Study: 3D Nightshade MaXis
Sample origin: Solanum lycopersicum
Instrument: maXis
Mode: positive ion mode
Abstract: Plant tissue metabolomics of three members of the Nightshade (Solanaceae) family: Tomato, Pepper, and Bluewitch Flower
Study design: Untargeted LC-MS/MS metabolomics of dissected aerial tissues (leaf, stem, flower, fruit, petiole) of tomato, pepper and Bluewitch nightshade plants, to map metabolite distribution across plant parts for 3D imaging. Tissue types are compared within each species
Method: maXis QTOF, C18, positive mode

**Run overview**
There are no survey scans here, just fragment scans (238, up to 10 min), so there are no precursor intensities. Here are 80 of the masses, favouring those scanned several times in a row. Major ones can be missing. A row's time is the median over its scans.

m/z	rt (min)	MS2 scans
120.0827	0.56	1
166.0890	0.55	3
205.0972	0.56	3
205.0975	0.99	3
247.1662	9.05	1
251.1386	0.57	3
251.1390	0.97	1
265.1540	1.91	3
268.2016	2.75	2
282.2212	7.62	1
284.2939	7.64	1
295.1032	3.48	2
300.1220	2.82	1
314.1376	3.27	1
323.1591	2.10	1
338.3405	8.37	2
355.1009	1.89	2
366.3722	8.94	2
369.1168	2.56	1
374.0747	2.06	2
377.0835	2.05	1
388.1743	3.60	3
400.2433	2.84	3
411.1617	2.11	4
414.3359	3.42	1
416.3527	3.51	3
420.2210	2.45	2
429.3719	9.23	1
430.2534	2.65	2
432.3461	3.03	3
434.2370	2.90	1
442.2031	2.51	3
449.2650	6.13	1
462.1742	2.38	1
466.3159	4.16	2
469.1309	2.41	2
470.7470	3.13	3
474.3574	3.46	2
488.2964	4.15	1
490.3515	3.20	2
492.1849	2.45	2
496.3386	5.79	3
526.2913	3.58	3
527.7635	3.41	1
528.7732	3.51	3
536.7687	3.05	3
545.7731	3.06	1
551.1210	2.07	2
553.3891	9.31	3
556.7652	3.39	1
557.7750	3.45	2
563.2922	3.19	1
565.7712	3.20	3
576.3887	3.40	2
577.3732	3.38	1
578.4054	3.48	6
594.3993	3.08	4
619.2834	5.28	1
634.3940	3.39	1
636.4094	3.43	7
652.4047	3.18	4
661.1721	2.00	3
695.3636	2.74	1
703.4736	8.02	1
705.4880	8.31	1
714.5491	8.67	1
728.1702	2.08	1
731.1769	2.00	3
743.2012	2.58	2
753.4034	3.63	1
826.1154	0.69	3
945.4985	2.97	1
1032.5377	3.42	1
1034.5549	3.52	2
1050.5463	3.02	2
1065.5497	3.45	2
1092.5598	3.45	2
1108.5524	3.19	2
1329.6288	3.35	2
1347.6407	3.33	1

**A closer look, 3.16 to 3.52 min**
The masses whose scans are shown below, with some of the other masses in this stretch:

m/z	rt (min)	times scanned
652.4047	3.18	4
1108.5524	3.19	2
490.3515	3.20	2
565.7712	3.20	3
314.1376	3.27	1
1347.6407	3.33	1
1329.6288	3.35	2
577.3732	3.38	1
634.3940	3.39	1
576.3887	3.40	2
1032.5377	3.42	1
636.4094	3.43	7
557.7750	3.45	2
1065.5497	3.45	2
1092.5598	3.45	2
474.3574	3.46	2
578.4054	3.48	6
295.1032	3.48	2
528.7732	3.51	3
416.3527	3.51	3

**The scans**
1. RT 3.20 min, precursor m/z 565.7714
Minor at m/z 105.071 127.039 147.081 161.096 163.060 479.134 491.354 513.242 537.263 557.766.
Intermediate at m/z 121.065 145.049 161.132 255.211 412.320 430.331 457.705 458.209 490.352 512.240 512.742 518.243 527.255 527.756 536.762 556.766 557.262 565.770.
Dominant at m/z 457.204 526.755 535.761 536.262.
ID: Losses from the precursor: CH2O to 535.761. Fragments with one fitting formula: 161.132 C12H17+.

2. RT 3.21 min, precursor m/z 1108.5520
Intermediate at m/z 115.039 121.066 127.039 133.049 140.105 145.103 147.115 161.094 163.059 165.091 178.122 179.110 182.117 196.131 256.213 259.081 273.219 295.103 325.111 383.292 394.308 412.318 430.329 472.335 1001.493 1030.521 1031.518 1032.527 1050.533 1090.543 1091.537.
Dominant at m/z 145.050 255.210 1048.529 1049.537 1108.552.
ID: Losses from the precursor: H2O to 1090.543, C2H4O2 to 1048.529. Fragments with one fitting formula: 121.066 C8H9O+, 115.039 C5H7O3+.

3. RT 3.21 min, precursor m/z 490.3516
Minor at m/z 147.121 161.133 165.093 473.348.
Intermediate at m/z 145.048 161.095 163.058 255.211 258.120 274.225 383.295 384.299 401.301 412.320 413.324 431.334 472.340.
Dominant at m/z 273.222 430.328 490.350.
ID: Ion C29H48NO5+, likely [M+H]+ of C29H47NO5; structure open.

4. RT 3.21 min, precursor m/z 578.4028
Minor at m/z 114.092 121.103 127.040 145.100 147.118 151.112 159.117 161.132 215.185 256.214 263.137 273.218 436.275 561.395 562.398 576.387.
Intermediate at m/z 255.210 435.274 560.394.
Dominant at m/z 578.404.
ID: Likely CC1CCC2(NC1)OC1CC3C4CCC5CC(OC6OC(CO)C(O)C(O)C6O)CCC5(C)C4CCC3(C)C1C2C or a close isomer (C33H55NO7, [M+H]+). Confidence 0.70.
Annotated peaks: 578.404 = C33H56NO7+ (precursor) | 560.394 = C33H54NO6+ (H2O lost) | 435.274 = C25H39O6+ | 255.210 = C19H27+ | 161.132 = C12H17+ | 159.117 = C12H15+ | 151.112 = C10H15O+ | 147.118 = C11H15+ | 145.100 = C11H13+ | 127.040 = C6H7O3+ | 114.092 = C6H12NO+

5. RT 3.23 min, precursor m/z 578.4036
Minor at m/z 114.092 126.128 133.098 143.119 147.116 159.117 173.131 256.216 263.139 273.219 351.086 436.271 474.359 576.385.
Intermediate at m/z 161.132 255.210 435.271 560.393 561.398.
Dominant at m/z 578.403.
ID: Tentatively CC1CCC2(NC1)OC1CC3C4CCC5CC(OC6OC(CO)C(O)C(O)C6O)CCC5(C)C4CCC3(C)C1C2C or a related isomer (C33H55NO7, [M+H]+). Confidence 0.70.
Annotated peaks: 578.403 = C33H56NO7+ (precursor) | 560.393 = C33H54NO6+ (H2O lost) | 474.359 = C29H48NO4+ | 436.271 = C24H38NO6+ | 273.219 = C19H29O+ | 255.210 = C19H27+ | 161.132 = C12H17+ | 159.117 = C12H15+ | 147.116 = C11H15+ | 126.128 = C8H16N+ | 114.092 = C6H12NO+

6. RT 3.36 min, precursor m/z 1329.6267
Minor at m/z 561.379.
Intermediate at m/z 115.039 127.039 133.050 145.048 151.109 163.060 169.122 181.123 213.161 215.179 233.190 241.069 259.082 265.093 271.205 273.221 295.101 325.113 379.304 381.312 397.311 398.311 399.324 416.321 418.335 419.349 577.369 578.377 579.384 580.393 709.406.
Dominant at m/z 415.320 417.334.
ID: Fragments with one fitting formula: 127.039 C6H7O3+, 115.039 C5H7O3+.

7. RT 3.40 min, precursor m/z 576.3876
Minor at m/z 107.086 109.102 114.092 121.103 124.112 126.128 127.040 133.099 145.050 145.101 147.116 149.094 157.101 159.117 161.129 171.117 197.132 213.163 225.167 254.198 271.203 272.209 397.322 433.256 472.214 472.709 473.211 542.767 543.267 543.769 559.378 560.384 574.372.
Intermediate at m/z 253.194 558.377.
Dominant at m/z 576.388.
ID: Tentatively 3beta-{O-glucopyranosyloxy}-22alphaN-spirosol-5-ene, CC1CCC2(NC1)OC1CC3C4CC=C5CC(OC6OC(CO)C(O)C(O)C6O)CCC5(C)C4CCC3(C)C1C2C or a related isomer (C33H53NO7, [M+H]+). Confidence 0.55.
Annotated peaks: 576.388 = C33H54NO7+ (precursor) | 558.377 = C33H52NO6+ (H2O lost) | 433.256 = C25H37O6+ | 253.194 = C19H25+ | 213.163 = C16H21+ | 197.132 = C15H17+ | 171.117 = C13H15+ | 159.117 = C12H15+ | 157.101 = C12H13+ | 147.116 = C11H15+ | 145.101 = C11H13+ | 145.050 = C6H9O4+ | 127.040 = C6H7O3+ | 126.128 = C8H16N+ | 124.112 = C8H14N+ | 114.092 = C6H12NO+ | 109.102 = C8H13+ | 107.086 = C8H11+

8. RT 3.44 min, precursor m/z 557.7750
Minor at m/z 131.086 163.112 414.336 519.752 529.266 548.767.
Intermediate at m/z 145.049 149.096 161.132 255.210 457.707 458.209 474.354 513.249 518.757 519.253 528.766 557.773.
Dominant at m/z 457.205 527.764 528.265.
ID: Losses from the precursor: CH2O to 527.764. Fragments with one fitting formula: 161.132 C12H17+.

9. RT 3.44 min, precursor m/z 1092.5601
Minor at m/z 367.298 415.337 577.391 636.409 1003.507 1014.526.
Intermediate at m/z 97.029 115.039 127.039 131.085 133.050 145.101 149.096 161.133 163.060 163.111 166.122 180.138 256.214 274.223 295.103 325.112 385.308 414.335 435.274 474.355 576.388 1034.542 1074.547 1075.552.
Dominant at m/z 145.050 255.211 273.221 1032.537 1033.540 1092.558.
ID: Best ion formula, uncertain: C52H86NO23+. Confidence 0.53.
Ranked candidates for C52H85NO23 [M+H]+: 0.40 CC(=O)OC1CC(C)CNC12OC1CC3C4CCC5CC(OC6OC(CO)C(OC7OC(CO)C(O)C(OC8OCC(O)C(O)C8O)C7OC7OC(CO)C(O)C(O)C7O)C(O)C6O)CCC5(C)C4CCC3(C)C1C2C | 0.60 something else
Annotated peaks: 1092.558 = C52H86NO23+ (precursor) | 1074.547 = C52H84NO22+ (H2O lost) | 1033.540 = C50H83NO21+• | 1032.537 = C50H82NO21+ (C2H4O2 lost) | 1014.526 = C50H80NO20+ (C2H6O3 lost) | 1003.507 = C49H79O21+ (C3H7NO2 lost) | 636.409 = C35H58NO9+ | 435.274 = C25H39O6+ | 414.335 = C27H44NO2+ | 385.308 = C26H41O2+ | 367.298 = C26H39O+ | 325.112 = C12H21O10+ | 295.103 = C11H19O9+ | 273.221 = C19H29O+ | 255.211 = C19H27+ | 180.138 = C11H18NO+ | 166.122 = C10H16NO+ | 163.111 = C11H15O+ | 163.060 = C6H11O5+ | 161.133 = C12H17+ | 149.096 = C10H13O+ | 145.101 = C11H13+ | 145.050 = C6H9O4+ | 133.050 = C5H9O4+ | 131.085 = C10H11+ | 127.039 = C6H7O3+ | 115.039 = C5H7O3+ | 97.029 = C5H5O2+

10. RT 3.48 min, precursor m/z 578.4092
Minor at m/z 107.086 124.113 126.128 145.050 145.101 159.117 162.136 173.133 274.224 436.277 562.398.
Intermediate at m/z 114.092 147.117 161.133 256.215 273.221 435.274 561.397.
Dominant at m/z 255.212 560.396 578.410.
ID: Fragments with one fitting formula: 161.133 C12H17+, 159.117 C12H15+, 147.117 C11H15+, 126.128 C8H16N+, 114.092 C6H12NO+.

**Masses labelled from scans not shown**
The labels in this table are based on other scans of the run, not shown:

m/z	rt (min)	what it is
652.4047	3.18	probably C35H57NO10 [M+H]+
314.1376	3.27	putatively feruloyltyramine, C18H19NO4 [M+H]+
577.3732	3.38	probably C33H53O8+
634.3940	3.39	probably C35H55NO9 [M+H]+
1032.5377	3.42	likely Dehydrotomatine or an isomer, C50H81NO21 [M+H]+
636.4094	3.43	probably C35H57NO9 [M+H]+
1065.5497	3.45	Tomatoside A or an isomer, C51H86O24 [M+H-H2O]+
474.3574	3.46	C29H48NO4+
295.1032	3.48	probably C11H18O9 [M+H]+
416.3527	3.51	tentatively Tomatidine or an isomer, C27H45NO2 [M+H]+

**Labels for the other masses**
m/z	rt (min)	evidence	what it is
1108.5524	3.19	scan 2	no label
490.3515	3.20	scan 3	probably C29H47NO5 [M+H]+
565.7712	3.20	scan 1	no label
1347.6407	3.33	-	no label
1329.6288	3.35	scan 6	no label
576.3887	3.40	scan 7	tentatively 3beta-{O-glucopyranosyloxy}-22alphaN-spirosol-5-ene or an isomer, C33H53NO7 [M+H]+
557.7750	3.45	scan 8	no label
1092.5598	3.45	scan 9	tentatively C52H86NO23+
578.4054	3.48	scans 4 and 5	likely CC1CCC2(NC1)OC1CC3C4CCC5CC(OC6OC(CO)C(O)C(O)C6O)CCC5(C)C4CCC3(C)C1C2C or an isomer, C33H55NO7 [M+H]+
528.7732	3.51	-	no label